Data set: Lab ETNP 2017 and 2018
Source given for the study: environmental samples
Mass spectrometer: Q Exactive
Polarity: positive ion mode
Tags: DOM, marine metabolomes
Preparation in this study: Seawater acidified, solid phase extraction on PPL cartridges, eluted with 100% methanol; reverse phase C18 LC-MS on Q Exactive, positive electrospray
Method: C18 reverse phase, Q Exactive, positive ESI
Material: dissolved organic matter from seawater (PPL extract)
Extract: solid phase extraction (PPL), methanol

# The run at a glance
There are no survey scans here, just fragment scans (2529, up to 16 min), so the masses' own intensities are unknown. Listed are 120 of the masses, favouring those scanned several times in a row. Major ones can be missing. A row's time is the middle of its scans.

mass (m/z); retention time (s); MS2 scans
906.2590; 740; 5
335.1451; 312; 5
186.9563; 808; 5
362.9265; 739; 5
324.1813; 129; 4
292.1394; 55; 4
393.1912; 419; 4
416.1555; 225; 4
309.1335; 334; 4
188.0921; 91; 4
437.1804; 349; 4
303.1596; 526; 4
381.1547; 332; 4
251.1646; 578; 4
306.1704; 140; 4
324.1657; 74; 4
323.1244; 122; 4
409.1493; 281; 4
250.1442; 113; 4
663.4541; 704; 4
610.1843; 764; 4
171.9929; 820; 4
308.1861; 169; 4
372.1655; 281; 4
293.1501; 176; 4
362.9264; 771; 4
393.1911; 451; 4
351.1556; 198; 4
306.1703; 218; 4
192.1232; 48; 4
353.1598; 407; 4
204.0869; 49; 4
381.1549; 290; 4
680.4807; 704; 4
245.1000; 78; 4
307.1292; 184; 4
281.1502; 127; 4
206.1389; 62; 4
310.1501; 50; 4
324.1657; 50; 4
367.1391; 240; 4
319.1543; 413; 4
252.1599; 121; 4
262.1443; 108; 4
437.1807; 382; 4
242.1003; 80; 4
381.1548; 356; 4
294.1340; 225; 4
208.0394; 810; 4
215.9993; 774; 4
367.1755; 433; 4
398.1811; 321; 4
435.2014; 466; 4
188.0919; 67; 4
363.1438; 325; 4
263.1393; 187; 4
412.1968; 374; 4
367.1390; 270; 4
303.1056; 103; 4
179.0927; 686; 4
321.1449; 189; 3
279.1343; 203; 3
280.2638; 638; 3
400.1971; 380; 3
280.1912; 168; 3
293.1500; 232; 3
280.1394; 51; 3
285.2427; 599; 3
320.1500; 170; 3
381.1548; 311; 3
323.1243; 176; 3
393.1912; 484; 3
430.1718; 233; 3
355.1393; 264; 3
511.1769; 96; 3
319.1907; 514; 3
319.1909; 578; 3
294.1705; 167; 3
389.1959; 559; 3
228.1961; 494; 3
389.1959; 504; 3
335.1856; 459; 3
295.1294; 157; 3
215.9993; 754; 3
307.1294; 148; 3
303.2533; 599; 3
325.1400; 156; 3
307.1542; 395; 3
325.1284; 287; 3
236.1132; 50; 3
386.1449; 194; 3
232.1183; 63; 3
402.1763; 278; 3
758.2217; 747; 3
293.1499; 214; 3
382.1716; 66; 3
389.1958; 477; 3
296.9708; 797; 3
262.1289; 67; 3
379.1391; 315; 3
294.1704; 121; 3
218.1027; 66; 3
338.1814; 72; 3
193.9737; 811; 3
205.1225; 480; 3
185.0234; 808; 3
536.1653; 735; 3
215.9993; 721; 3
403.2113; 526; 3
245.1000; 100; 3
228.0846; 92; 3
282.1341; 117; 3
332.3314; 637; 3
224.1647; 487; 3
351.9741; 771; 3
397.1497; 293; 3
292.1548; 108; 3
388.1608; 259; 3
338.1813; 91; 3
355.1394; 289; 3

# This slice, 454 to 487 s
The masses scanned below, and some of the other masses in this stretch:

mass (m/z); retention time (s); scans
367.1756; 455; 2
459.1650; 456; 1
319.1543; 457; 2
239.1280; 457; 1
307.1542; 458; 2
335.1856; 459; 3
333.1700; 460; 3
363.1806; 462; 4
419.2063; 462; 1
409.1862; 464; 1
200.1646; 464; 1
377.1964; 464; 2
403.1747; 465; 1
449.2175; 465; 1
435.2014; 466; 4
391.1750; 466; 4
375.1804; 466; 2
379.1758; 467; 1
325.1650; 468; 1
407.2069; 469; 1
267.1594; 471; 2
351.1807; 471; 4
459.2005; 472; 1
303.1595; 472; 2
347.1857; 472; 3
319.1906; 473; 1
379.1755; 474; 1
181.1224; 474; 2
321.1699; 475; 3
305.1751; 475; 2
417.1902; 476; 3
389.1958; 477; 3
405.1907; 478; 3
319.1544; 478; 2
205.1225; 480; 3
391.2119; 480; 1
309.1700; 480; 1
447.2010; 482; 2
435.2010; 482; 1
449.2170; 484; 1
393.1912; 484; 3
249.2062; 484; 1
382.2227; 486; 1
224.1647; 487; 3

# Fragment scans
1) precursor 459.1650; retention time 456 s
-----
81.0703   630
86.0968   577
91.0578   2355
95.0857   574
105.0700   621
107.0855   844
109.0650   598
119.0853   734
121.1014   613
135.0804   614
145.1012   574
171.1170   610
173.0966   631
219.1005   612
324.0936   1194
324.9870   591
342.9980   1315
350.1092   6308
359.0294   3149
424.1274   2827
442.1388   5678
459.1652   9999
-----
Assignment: Losses from the precursor: NH3 to 442.1388, H2O + NH3 to 424.1274. By mass alone: 171.1170 C13H15+, 145.1012 C11H13+, 135.0804 C9H11O+, 121.1014 C9H13+, 119.0853 C9H11+, 109.0650 C7H9O+, 107.0855 C8H11+, 105.0700 C8H9+, 95.0857 C7H11+, 86.0968 C5H12N+, 81.0703 C6H9+. Formula: undetermined. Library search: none.

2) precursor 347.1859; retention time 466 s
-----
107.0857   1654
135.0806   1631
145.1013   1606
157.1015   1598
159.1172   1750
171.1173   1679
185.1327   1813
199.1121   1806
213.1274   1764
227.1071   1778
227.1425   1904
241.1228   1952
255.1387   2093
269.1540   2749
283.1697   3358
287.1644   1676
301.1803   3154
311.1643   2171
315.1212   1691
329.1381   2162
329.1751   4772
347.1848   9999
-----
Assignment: The ion is C20H27O5+.
Peaks: 347.1848 = C20H27O5+ (precursor); 329.1751 = C20H25O4+ (H2O lost); 311.1643 = C20H23O3+ (2 H2O lost); 301.1803 = C19H25O3+ (CH2O2 lost); 287.1644 = C18H23O3+ (C2H4O2 lost); 283.1697 = C19H23O2+ (CH2O2 + H2O lost); 269.1540 = C18H21O2+ (C2H6O3 lost); 255.1387 = C17H19O2+ (C3H8O3 lost); 241.1228 = C16H17O2+; 227.1425 = C16H19O+; 227.1071 = C15H15O2+; 213.1274 = C15H17O+; 199.1121 = C14H15O+; 185.1327 = C14H17+; 171.1173 = C13H15+; 159.1172 = C12H15+; 157.1015 = C12H13+; 145.1013 = C11H13+; 135.0806 = C9H11O+; 107.0857 = C8H11+

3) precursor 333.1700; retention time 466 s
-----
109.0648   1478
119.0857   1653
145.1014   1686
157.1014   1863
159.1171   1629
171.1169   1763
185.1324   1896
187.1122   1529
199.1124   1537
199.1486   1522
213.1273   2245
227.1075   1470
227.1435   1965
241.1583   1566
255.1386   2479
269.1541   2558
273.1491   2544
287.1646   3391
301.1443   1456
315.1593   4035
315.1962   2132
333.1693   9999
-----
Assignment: The ion is C19H25O5+.
Peaks: 333.1693 = C19H25O5+ (precursor); 315.1593 = C19H23O4+ (H2O lost); 301.1443 = C18H21O4+ (CH4O lost); 287.1646 = C18H23O3+ (CH2O2 lost); 273.1491 = C17H21O3+ (C2H4O2 lost); 269.1541 = C18H21O2+ (CH2O2 + H2O lost); 255.1386 = C17H19O2+ (C2H6O3 lost); 241.1583 = C17H21O+ (C2H4O4 lost); 227.1435 = C16H19O+; 227.1075 = C15H15O2+; 213.1273 = C15H17O+; 199.1486 = C15H19+; 199.1124 = C14H15O+; 187.1122 = C13H15O+; 185.1324 = C14H17+; 171.1169 = C13H15+; 159.1171 = C12H15+; 157.1014 = C12H13+; 145.1014 = C11H13+; 119.0857 = C9H11+; 109.0648 = C7H9O+

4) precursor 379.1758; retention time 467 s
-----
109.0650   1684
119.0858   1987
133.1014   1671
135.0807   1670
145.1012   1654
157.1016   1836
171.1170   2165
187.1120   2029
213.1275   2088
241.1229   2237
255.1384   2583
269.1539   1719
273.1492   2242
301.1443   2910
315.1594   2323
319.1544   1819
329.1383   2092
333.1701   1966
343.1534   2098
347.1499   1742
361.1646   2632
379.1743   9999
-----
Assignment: Likely formula C20H26O7 ([M+H]+, ion C20H27O7+).
Peaks: 379.1743 = C20H27O7+ (precursor); 361.1646 = C20H25O6+ (H2O lost); 347.1499 = C19H23O6+ (CH4O lost); 343.1534 = C20H23O5+ (2 H2O lost); 333.1701 = C19H25O5+ (CH2O2 lost); 329.1383 = C19H21O5+; 319.1544 = C18H23O5+ (C2H4O2 lost); 315.1594 = C19H23O4+ (CH2O2 + H2O lost); 301.1443 = C18H21O4+ (C2H6O3 lost); 273.1492 = C17H21O3+; 269.1539 = C18H21O2+; 255.1384 = C17H19O2+; 241.1229 = C16H17O2+; 213.1275 = C15H17O+; 187.1120 = C13H15O+; 171.1170 = C13H15+; 157.1016 = C12H13+; 145.1012 = C11H13+; 135.0807 = C9H11O+; 133.1014 = C10H13+; 119.0858 = C9H11+; 109.0650 = C7H9O+

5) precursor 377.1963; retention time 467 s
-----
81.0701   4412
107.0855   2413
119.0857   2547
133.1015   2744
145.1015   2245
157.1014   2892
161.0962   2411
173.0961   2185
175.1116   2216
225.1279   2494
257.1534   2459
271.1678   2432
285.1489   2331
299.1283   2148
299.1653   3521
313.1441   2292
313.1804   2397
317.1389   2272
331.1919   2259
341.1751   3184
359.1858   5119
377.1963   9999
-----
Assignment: Likely formula C21H28O6 ([M+H]+, ion C21H29O6+).
Peaks: 377.1963 = C21H29O6+ (precursor); 359.1858 = C21H27O5+ (H2O lost); 341.1751 = C21H25O4+ (2 H2O lost); 331.1919 = C20H27O4+ (CH2O2 lost); 317.1389 = C18H21O5+ (C3H8O lost); 313.1804 = C20H25O3+ (CH2O2 + H2O lost); 313.1441 = C19H21O4+; 299.1653 = C19H23O3+ (C2H6O3 lost); 299.1283 = C18H19O4+; 285.1489 = C18H21O3+ (C3H8O3 lost); 257.1534 = C17H21O2+; 225.1279 = C16H17O+; 175.1116 = C12H15O+; 173.0961 = C12H13O+; 161.0962 = C11H13O+; 157.1014 = C12H13+; 145.1015 = C11H13+; 133.1015 = C10H13+; 119.0857 = C9H11+; 107.0855 = C8H11+; 81.0701 = C6H9+

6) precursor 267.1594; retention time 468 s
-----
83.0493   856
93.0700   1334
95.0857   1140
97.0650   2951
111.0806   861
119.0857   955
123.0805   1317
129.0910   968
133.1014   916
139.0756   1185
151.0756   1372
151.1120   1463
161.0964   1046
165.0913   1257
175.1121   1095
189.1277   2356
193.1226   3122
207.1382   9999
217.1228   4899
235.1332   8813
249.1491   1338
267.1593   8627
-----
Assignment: The ion is C15H23O4+.
Peaks: 267.1593 = C15H23O4+ (precursor); 249.1491 = C15H21O3+ (H2O lost); 235.1332 = C14H19O3+ (CH4O lost); 217.1228 = C14H17O2+; 207.1382 = C13H19O2+ (C2H4O2 lost); 193.1226 = C12H17O2+ (C3H6O2 lost); 189.1277 = C13H17O+ (C2H6O3 lost); 175.1121 = C12H15O+ (C3H8O3 lost); 165.0913 = C10H13O2+; 161.0964 = C11H13O+; 151.1120 = C10H15O+; 151.0756 = C9H11O2+; 139.0756 = C8H11O2+; 133.1014 = C10H13+; 129.0910 = C7H13O2+; 123.0805 = C8H11O+; 119.0857 = C9H11+; 111.0806 = C7H11O+; 97.0650 = C6H9O+; 95.0857 = C7H11+; 93.0700 = C7H9+; 83.0493 = C5H7O+

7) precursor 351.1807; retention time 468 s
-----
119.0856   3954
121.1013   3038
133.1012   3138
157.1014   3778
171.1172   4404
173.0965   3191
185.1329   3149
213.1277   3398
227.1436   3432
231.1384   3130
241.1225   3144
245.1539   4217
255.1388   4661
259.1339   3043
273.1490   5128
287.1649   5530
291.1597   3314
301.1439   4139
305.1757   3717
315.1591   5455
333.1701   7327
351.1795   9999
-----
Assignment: Likely formula C19H26O6 ([M+H]+, ion C19H27O6+).
Peaks: 351.1795 = C19H27O6+ (precursor); 333.1701 = C19H25O5+ (H2O lost); 315.1591 = C19H23O4+ (2 H2O lost); 305.1757 = C18H25O4+ (CH2O2 lost); 301.1439 = C18H21O4+; 291.1597 = C17H23O4+ (C2H4O2 lost); 287.1649 = C18H23O3+ (CH2O2 + H2O lost); 273.1490 = C17H21O3+ (C2H6O3 lost); 259.1339 = C16H19O3+ (C3H8O3 lost); 255.1388 = C17H19O2+; 245.1539 = C16H21O2+; 241.1225 = C16H17O2+; 231.1384 = C15H19O2+; 227.1436 = C16H19O+; 213.1277 = C15H17O+; 185.1329 = C14H17+; 173.0965 = C12H13O+; 171.1172 = C13H15+; 157.1014 = C12H13+; 133.1012 = C10H13+; 121.1013 = C9H13+; 119.0856 = C9H11+

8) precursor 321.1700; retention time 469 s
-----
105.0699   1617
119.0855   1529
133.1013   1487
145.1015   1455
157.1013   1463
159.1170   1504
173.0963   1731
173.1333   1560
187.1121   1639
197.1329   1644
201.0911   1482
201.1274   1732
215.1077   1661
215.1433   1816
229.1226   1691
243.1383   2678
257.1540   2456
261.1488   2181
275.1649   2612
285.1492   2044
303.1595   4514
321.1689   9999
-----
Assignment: Likely formula C18H24O5 ([M+H]+, ion C18H25O5+).
Peaks: 321.1689 = C18H25O5+ (precursor); 303.1595 = C18H23O4+ (H2O lost); 285.1492 = C18H21O3+ (2 H2O lost); 275.1649 = C17H23O3+ (CH2O2 lost); 261.1488 = C16H21O3+ (C2H4O2 lost); 257.1540 = C17H21O2+ (CH2O2 + H2O lost); 243.1383 = C16H19O2+ (C2H6O3 lost); 229.1226 = C15H17O2+ (C3H8O3 lost); 215.1433 = C15H19O+; 215.1077 = C14H15O2+; 201.1274 = C14H17O+; 201.0911 = C13H13O2+; 197.1329 = C15H17+; 187.1121 = C13H15O+; 173.1333 = C13H17+; 173.0963 = C12H13O+; 159.1170 = C12H15+; 157.1013 = C12H13+; 145.1015 = C11H13+; 133.1013 = C10H13+; 119.0855 = C9H11+; 105.0699 = C8H9+

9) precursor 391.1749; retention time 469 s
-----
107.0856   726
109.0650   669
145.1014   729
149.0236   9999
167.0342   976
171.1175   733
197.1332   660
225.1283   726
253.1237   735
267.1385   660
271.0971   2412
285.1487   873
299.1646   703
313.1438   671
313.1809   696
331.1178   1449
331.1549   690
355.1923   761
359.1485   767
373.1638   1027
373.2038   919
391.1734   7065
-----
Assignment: Likely formula C21H26O7 ([M+H]+, ion C21H27O7+).
Peaks: 391.1734 = C21H27O7+ (precursor); 373.1638 = C21H25O6+ (H2O lost); 359.1485 = C20H23O6+ (CH4O lost); 331.1549 = C19H23O5+ (C2H4O2 lost); 331.1178 = C18H19O6+ (C3H8O lost); 313.1809 = C20H25O3+ (CH2O4 lost); 313.1438 = C19H21O4+ (C2H6O3 lost); 299.1646 = C19H23O3+ (C2H4O4 lost); 285.1487 = C18H21O3+; 271.0971 = C16H15O4+; 267.1385 = C18H19O2+; 225.1283 = C16H17O+; 197.1332 = C15H17+; 171.1175 = C13H15+; 167.0342 = C8H7O4+; 149.0236 = C8H5O3+; 145.1014 = C11H13+; 109.0650 = C7H9O+; 107.0856 = C8H11+

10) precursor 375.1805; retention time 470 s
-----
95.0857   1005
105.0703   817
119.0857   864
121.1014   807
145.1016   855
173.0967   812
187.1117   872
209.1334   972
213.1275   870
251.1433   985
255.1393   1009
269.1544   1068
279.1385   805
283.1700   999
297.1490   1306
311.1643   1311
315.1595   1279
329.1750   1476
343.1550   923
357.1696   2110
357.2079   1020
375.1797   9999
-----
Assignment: The ion is C21H27O6+.
Peaks: 375.1797 = C21H27O6+ (precursor); 357.1696 = C21H25O5+ (H2O lost); 343.1550 = C20H23O5+ (CH4O lost); 329.1750 = C20H25O4+ (CH2O2 lost); 315.1595 = C19H23O4+ (C2H4O2 lost); 311.1643 = C20H23O3+ (CH2O2 + H2O lost); 297.1490 = C19H21O3+ (C2H6O3 lost); 283.1700 = C19H23O2+ (C2H4O4 lost); 279.1385 = C19H19O2+; 269.1544 = C18H21O2+; 255.1393 = C17H19O2+; 251.1433 = C18H19O+; 213.1275 = C15H17O+; 209.1334 = C16H17+; 187.1117 = C13H15O+; 173.0967 = C12H13O+; 145.1016 = C11H13+; 121.1014 = C9H13+; 119.0857 = C9H11+; 105.0703 = C8H9+; 95.0857 = C7H11+

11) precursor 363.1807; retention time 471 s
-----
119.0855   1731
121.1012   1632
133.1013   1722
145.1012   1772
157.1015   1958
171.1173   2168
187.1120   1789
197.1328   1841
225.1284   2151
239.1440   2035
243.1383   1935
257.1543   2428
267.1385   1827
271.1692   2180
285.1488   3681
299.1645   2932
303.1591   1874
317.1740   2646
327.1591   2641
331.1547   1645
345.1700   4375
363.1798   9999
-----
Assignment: Likely formula C20H26O6 ([M+H]+, ion C20H27O6+).
Peaks: 363.1798 = C20H27O6+ (precursor); 345.1700 = C20H25O5+ (H2O lost); 331.1547 = C19H23O5+ (CH4O lost); 327.1591 = C20H23O4+ (2 H2O lost); 303.1591 = C18H23O4+ (C2H4O2 lost); 299.1645 = C19H23O3+ (CH2O2 + H2O lost); 285.1488 = C18H21O3+ (C2H6O3 lost); 271.1692 = C18H23O2+ (C2H4O4 lost); 267.1385 = C18H19O2+; 257.1543 = C17H21O2+; 243.1383 = C16H19O2+; 239.1440 = C17H19O+; 225.1284 = C16H17O+; 197.1328 = C15H17+; 187.1120 = C13H15O+; 171.1173 = C13H15+; 157.1015 = C12H13+; 145.1012 = C11H13+; 133.1013 = C10H13+; 121.1012 = C9H13+; 119.0855 = C9H11+

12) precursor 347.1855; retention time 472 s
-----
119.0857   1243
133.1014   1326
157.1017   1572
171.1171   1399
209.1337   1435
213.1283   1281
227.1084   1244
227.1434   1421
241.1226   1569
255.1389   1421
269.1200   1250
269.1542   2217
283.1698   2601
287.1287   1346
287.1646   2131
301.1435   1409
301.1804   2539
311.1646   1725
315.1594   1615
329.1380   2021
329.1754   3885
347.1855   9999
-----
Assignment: The ion is C20H27O5+.
Peaks: 347.1855 = C20H27O5+ (precursor); 329.1754 = C20H25O4+ (H2O lost); 315.1594 = C19H23O4+ (CH4O lost); 311.1646 = C20H23O3+ (2 H2O lost); 301.1804 = C19H25O3+ (CH2O2 lost); 301.1435 = C18H21O4+ (C2H6O lost); 287.1646 = C18H23O3+ (C2H4O2 lost); 287.1287 = C17H19O4+ (C3H8O lost); 283.1698 = C19H23O2+ (CH2O2 + H2O lost); 269.1542 = C18H21O2+ (C2H6O3 lost); 255.1389 = C17H19O2+ (C3H8O3 lost); 241.1226 = C16H17O2+; 227.1434 = C16H19O+; 213.1283 = C15H17O+; 209.1337 = C16H17+; 171.1171 = C13H15+; 157.1017 = C12H13+; 133.1014 = C10H13+; 119.0857 = C9H11+

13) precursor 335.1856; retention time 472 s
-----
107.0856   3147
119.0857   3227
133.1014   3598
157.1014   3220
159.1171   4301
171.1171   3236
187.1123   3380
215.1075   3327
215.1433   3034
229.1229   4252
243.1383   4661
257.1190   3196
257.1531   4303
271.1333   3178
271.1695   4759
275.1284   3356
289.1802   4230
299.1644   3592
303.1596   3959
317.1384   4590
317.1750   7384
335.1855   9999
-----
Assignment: The ion is C19H27O5+.
Peaks: 335.1855 = C19H27O5+ (precursor); 317.1750 = C19H25O4+ (H2O lost); 303.1596 = C18H23O4+ (CH4O lost); 299.1644 = C19H23O3+ (2 H2O lost); 289.1802 = C18H25O3+ (CH2O2 lost); 275.1284 = C16H19O4+ (C3H8O lost); 271.1695 = C18H23O2+ (CH2O2 + H2O lost); 271.1333 = C17H19O3+; 257.1531 = C17H21O2+ (C2H6O3 lost); 243.1383 = C16H19O2+ (C3H8O3 lost); 229.1229 = C15H17O2+; 215.1433 = C15H19O+; 215.1075 = C14H15O2+; 187.1123 = C13H15O+; 171.1171 = C13H15+; 159.1171 = C12H15+; 157.1014 = C12H13+; 133.1014 = C10H13+; 119.0857 = C9H11+; 107.0856 = C8H11+

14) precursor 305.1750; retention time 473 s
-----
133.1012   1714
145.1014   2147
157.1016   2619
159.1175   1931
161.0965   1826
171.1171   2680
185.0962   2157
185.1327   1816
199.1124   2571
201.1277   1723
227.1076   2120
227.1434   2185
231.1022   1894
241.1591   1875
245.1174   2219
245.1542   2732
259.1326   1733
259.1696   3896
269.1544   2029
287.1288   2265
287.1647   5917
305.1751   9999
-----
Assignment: The ion is C18H25O4+.
Peaks: 305.1751 = C18H25O4+ (precursor); 287.1647 = C18H23O3+ (H2O lost); 269.1544 = C18H21O2+ (2 H2O lost); 259.1696 = C17H23O2+ (CH2O2 lost); 259.1326 = C16H19O3+ (C2H6O lost); 245.1542 = C16H21O2+ (C2H4O2 lost); 245.1174 = C15H17O3+ (C3H8O lost); 241.1591 = C17H21O+ (CH2O2 + H2O lost); 231.1022 = C14H15O3+ (C4H10O lost); 227.1434 = C16H19O+ (C2H6O3 lost); 227.1076 = C15H15O2+; 201.1277 = C14H17O+; 199.1124 = C14H15O+; 185.1327 = C14H17+; 185.0962 = C13H13O+; 171.1171 = C13H15+; 161.0965 = C11H13O+; 159.1175 = C12H15+; 157.1016 = C12H13+; 145.1014 = C11H13+; 133.1012 = C10H13+

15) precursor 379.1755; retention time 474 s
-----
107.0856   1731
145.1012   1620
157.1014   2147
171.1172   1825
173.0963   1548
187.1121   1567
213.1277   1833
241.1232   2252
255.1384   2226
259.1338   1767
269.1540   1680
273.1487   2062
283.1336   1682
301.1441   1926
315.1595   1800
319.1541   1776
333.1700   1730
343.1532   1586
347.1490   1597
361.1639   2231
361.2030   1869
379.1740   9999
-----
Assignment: Likely formula C20H26O7 ([M+H]+, ion C20H27O7+).
Peaks: 379.1740 = C20H27O7+ (precursor); 361.1639 = C20H25O6+ (H2O lost); 347.1490 = C19H23O6+ (CH4O lost); 333.1700 = C19H25O5+ (CH2O2 lost); 319.1541 = C18H23O5+ (C2H4O2 lost); 315.1595 = C19H23O4+ (CH2O2 + H2O lost); 301.1441 = C18H21O4+ (C2H6O3 lost); 283.1336 = C18H19O3+; 273.1487 = C17H21O3+; 269.1540 = C18H21O2+; 259.1338 = C16H19O3+; 255.1384 = C17H19O2+; 241.1232 = C16H17O2+; 213.1277 = C15H17O+; 187.1121 = C13H15O+; 173.0963 = C12H13O+; 171.1172 = C13H15+; 157.1014 = C12H13+; 145.1012 = C11H13+; 107.0856 = C8H11+

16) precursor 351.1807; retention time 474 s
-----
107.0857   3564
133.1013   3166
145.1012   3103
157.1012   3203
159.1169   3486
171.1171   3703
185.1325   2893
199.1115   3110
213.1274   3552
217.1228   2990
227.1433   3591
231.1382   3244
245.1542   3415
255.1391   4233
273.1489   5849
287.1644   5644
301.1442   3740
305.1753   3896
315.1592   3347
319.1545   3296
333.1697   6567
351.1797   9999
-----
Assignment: Likely formula C19H26O6 ([M+H]+, ion C19H27O6+).
Peaks: 351.1797 = C19H27O6+ (precursor); 333.1697 = C19H25O5+ (H2O lost); 319.1545 = C18H23O5+ (CH4O lost); 315.1592 = C19H23O4+ (2 H2O lost); 305.1753 = C18H25O4+ (CH2O2 lost); 301.1442 = C18H21O4+; 287.1644 = C18H23O3+ (CH2O2 + H2O lost); 273.1489 = C17H21O3+ (C2H6O3 lost); 255.1391 = C17H19O2+; 245.1542 = C16H21O2+; 231.1382 = C15H19O2+; 227.1433 = C16H19O+; 217.1228 = C14H17O2+; 213.1274 = C15H17O+; 199.1115 = C14H15O+; 185.1325 = C14H17+; 171.1171 = C13H15+; 159.1169 = C12H15+; 157.1012 = C12H13+; 145.1012 = C11H13+; 133.1013 = C10H13+; 107.0857 = C8H11+

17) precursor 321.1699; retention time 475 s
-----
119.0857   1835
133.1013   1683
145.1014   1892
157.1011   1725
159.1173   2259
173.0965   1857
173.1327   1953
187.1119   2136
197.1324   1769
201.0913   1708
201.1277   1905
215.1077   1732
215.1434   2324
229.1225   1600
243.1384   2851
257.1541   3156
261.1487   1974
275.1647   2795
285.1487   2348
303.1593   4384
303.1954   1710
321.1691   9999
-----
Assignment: Likely formula C18H24O5 ([M+H]+, ion C18H25O5+).
Peaks: 321.1691 = C18H25O5+ (precursor); 303.1593 = C18H23O4+ (H2O lost); 285.1487 = C18H21O3+ (2 H2O lost); 275.1647 = C17H23O3+ (CH2O2 lost); 261.1487 = C16H21O3+ (C2H4O2 lost); 257.1541 = C17H21O2+ (CH2O2 + H2O lost); 243.1384 = C16H19O2+ (C2H6O3 lost); 229.1225 = C15H17O2+ (C3H8O3 lost); 215.1434 = C15H19O+; 215.1077 = C14H15O2+; 201.1277 = C14H17O+; 201.0913 = C13H13O2+; 197.1324 = C15H17+; 187.1119 = C13H15O+; 173.1327 = C13H17+; 173.0965 = C12H13O+; 159.1173 = C12H15+; 157.1011 = C12H13+; 145.1014 = C11H13+; 133.1013 = C10H13+; 119.0857 = C9H11+

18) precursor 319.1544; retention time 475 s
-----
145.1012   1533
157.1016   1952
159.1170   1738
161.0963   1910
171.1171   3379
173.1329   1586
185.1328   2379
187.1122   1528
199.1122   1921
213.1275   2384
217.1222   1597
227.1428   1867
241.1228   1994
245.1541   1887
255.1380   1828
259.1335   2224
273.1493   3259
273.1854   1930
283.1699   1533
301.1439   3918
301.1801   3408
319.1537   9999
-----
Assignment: The ion is C18H23O5+.
Peaks: 319.1537 = C18H23O5+ (precursor); 301.1439 = C18H21O4+ (H2O lost); 273.1493 = C17H21O3+ (CH2O2 lost); 259.1335 = C16H19O3+ (C2H4O2 lost); 255.1380 = C17H19O2+ (CH2O2 + H2O lost); 245.1541 = C16H21O2+ (C2H2O3 lost); 241.1228 = C16H17O2+ (C2H6O3 lost); 227.1428 = C16H19O+ (C2H4O4 lost); 217.1222 = C14H17O2+; 213.1275 = C15H17O+; 199.1122 = C14H15O+; 187.1122 = C13H15O+; 185.1328 = C14H17+; 173.1329 = C13H17+; 171.1171 = C13H15+; 161.0963 = C11H13O+; 159.1170 = C12H15+; 157.1016 = C12H13+; 145.1012 = C11H13+

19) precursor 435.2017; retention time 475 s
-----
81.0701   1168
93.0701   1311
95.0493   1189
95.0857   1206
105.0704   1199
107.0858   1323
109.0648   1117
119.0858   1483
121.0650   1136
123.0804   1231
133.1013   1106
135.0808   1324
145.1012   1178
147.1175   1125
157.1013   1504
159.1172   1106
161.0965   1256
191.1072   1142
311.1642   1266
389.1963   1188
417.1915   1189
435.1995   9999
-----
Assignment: Likely formula C23H30O8 ([M+H]+, ion C23H31O8+).
Peaks: 435.1995 = C23H31O8+ (precursor); 417.1915 = C23H29O7+ (H2O lost); 389.1963 = C22H29O6+ (CH2O2 lost); 311.1642 = C20H23O3+; 191.1072 = C12H15O2+; 161.0965 = C11H13O+; 159.1172 = C12H15+; 157.1013 = C12H13+; 147.1175 = C11H15+; 145.1012 = C11H13+; 135.0808 = C9H11O+; 133.1013 = C10H13+; 123.0804 = C8H11O+; 121.0650 = C8H9O+; 119.0858 = C9H11+; 109.0648 = C7H9O+; 107.0858 = C8H11+; 105.0704 = C8H9+; 95.0857 = C7H11+; 95.0493 = C6H7O+; 93.0701 = C7H9+; 81.0701 = C6H9+

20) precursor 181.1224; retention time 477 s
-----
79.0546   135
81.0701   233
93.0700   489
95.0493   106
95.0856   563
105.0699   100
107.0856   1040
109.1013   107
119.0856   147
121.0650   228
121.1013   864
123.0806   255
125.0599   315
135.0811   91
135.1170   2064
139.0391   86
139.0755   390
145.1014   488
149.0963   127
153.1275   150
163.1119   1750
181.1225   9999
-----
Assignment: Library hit: Dihydroactinidiolide; C11H16O2; [M+H]+; C1CCC2(C)OC(=O)C=C2C1(C)C.
Peaks: 181.1225 = C11H17O2+ (precursor); 163.1119 = C11H15O+ (H2O lost); 153.1275 = C10H17O+ (CO lost); 145.1014 = C11H13+ (2 H2O lost); 139.0755 = C8H11O2+ (C3H6 lost); 135.1170 = C10H15+ (CH2O2 lost); 125.0599 = C7H9O2+ (C4H8 lost); 123.0806 = C8H11O+ (C3H6O lost); 121.1013 = C9H13+ (C2H4O2 lost); 121.0650 = C8H9O+ (C3H8O lost); 119.0856 = C9H11+ (C2H6O2 lost); 109.1013 = C8H13+ (C3H4O2 lost); 107.0856 = C8H11+ (C3H6O2 lost); 105.0699 = C8H9+ (C3H8O2 lost); 95.0856 = C7H11+ (C4H6O2 lost); 93.0700 = C7H9+ (C4H8O2 lost); 81.0701 = C6H9+; 79.0546 = C6H7+

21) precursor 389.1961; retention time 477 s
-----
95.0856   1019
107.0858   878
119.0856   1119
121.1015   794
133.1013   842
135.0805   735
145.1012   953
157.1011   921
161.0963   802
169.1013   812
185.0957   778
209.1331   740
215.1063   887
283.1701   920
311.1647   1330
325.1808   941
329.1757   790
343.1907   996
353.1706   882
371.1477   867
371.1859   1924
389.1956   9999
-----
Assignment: The ion is C22H29O6+.
Peaks: 389.1956 = C22H29O6+ (precursor); 371.1859 = C22H27O5+ (H2O lost); 343.1907 = C21H27O4+ (CH2O2 lost); 329.1757 = C20H25O4+ (C2H4O2 lost); 325.1808 = C21H25O3+ (CH2O2 + H2O lost); 311.1647 = C20H23O3+ (C2H6O3 lost); 283.1701 = C19H23O2+; 215.1063 = C14H15O2+; 209.1331 = C16H17+; 185.0957 = C13H13O+; 169.1013 = C13H13+; 161.0963 = C11H13O+; 157.1011 = C12H13+; 145.1012 = C11H13+; 135.0805 = C9H11O+; 133.1013 = C10H13+; 121.1015 = C9H13+; 119.0856 = C9H11+; 107.0858 = C8H11+; 95.0856 = C7H11+

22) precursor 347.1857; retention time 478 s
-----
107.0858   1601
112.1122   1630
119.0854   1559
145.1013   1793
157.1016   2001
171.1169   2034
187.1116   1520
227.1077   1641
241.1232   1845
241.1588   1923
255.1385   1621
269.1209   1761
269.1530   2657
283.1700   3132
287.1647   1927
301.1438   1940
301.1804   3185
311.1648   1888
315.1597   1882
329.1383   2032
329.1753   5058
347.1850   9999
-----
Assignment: The ion is C20H27O5+.
Peaks: 347.1850 = C20H27O5+ (precursor); 329.1753 = C20H25O4+ (H2O lost); 315.1597 = C19H23O4+ (CH4O lost); 311.1648 = C20H23O3+ (2 H2O lost); 301.1804 = C19H25O3+ (CH2O2 lost); 301.1438 = C18H21O4+ (C2H6O lost); 287.1647 = C18H23O3+ (C2H4O2 lost); 283.1700 = C19H23O2+ (CH2O2 + H2O lost); 269.1530 = C18H21O2+ (C2H6O3 lost); 255.1385 = C17H19O2+ (C3H8O3 lost); 241.1588 = C17H21O+; 241.1232 = C16H17O2+; 227.1077 = C15H15O2+; 187.1116 = C13H15O+; 171.1169 = C13H15+; 157.1016 = C12H13+; 145.1013 = C11H13+; 119.0854 = C9H11+; 107.0858 = C8H11+

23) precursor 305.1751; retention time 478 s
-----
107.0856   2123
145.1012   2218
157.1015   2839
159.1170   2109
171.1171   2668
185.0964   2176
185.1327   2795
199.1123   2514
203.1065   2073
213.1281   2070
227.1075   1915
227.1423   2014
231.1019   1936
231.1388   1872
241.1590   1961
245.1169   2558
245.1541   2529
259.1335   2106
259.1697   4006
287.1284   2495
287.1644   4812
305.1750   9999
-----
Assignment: The ion is C18H25O4+.
Peaks: 305.1750 = C18H25O4+ (precursor); 287.1644 = C18H23O3+ (H2O lost); 259.1697 = C17H23O2+ (CH2O2 lost); 259.1335 = C16H19O3+ (C2H6O lost); 245.1541 = C16H21O2+ (C2H4O2 lost); 245.1169 = C15H17O3+ (C3H8O lost); 241.1590 = C17H21O+ (CH2O2 + H2O lost); 231.1388 = C15H19O2+ (C3H6O2 lost); 231.1019 = C14H15O3+ (C4H10O lost); 227.1075 = C15H15O2+; 213.1281 = C15H17O+ (C3H8O3 lost); 203.1065 = C13H15O2+; 199.1123 = C14H15O+; 185.1327 = C14H17+; 185.0964 = C13H13O+; 171.1171 = C13H15+; 159.1170 = C12H15+; 157.1015 = C12H13+; 145.1012 = C11H13+; 107.0856 = C8H11+

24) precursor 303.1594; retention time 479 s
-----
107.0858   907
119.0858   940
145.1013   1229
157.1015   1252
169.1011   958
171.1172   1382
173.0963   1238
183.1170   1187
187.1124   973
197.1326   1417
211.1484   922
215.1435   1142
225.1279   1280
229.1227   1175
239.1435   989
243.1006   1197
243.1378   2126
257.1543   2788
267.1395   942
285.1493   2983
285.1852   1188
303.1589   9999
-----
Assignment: The ion is C18H23O4+.
Peaks: 303.1589 = C18H23O4+ (precursor); 285.1493 = C18H21O3+ (H2O lost); 257.1543 = C17H21O2+ (CH2O2 lost); 243.1378 = C16H19O2+ (C2H4O2 lost); 239.1435 = C17H19O+ (CH2O2 + H2O lost); 229.1227 = C15H17O2+ (C3H6O2 lost); 225.1279 = C16H17O+ (C2H6O3 lost); 215.1435 = C15H19O+ (C3H4O3 lost); 211.1484 = C16H19+ (C2H4O4 lost); 197.1326 = C15H17+; 187.1124 = C13H15O+; 183.1170 = C14H15+; 173.0963 = C12H13O+; 171.1172 = C13H15+; 169.1011 = C13H13+; 157.1015 = C12H13+; 145.1013 = C11H13+; 119.0858 = C9H11+; 107.0858 = C8H11+

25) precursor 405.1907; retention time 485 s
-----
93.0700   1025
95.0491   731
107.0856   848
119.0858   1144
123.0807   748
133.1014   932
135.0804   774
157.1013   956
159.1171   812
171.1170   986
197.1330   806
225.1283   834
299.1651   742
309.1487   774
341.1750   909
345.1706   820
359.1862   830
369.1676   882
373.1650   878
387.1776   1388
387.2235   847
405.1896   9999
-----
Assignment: Likely formula C22H28O7 ([M+H]+, ion C22H29O7+). Likely class: Prenol lipids.
Peaks: 405.1896 = C22H29O7+ (precursor); 373.1650 = C21H25O6+ (CH4O lost); 359.1862 = C21H27O5+ (CH2O2 lost); 345.1706 = C20H25O5+ (C2H4O2 lost); 341.1750 = C21H25O4+ (CH2O2 + H2O lost); 309.1487 = C20H21O3+; 299.1651 = C19H23O3+; 225.1283 = C16H17O+; 197.1330 = C15H17+; 171.1170 = C13H15+; 159.1171 = C12H15+; 157.1013 = C12H13+; 135.0804 = C9H11O+; 133.1014 = C10H13+; 123.0807 = C8H11O+; 119.0858 = C9H11+; 107.0856 = C8H11+; 95.0491 = C6H7O+; 93.0700 = C7H9+

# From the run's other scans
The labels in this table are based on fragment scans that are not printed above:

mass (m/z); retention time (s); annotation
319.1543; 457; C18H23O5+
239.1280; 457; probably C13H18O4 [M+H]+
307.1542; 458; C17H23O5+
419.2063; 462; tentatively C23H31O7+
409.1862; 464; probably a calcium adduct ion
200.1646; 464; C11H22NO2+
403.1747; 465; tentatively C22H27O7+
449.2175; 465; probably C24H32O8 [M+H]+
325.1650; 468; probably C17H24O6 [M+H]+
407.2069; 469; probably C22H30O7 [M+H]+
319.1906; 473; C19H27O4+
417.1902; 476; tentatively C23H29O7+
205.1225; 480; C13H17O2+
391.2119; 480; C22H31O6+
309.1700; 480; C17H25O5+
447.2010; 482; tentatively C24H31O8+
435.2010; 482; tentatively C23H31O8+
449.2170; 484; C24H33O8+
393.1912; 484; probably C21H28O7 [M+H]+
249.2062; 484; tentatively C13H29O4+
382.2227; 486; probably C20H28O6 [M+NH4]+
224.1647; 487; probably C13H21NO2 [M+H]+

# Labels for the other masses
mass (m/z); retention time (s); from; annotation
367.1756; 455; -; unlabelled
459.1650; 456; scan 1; unlabelled
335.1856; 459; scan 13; C19H27O5+
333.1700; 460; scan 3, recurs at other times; C19H25O5+ (perhaps background, or a peak's tail)
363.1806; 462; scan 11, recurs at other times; probably C20H26O6 [M+H]+ (perhaps background, or a peak's tail)
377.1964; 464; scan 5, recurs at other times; probably C21H28O6 [M+H]+ (perhaps background, or a peak's tail)
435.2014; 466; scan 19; probably C23H30O8 [M+H]+
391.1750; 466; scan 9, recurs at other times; probably C21H26O7 [M+H]+ (perhaps background, or a peak's tail)
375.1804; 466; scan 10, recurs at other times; C21H27O6+ (perhaps background, or a peak's tail)
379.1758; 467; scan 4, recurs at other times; probably C20H26O7 [M+H]+ (perhaps background, or a peak's tail)
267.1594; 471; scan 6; C15H23O4+
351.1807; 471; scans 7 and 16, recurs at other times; probably C19H26O6 [M+H]+ (perhaps background, or a peak's tail)
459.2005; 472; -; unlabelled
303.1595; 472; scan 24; C18H23O4+
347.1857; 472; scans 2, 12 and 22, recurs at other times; C20H27O5+ (perhaps background, or a peak's tail)
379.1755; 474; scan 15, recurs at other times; probably C20H26O7 [M+H]+ (perhaps background, or a peak's tail)
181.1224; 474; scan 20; putatively Dihydroactinidiolide, C11H16O2 [M+H]+
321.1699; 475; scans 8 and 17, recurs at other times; probably C18H24O5 [M+H]+ (perhaps background, or a peak's tail)
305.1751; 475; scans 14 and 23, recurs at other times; C18H25O4+ (perhaps background, or a peak's tail)
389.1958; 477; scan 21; C22H29O6+
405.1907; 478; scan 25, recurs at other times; probably C22H28O7 [M+H]+ (perhaps background, or a peak's tail)
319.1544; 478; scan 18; C18H23O5+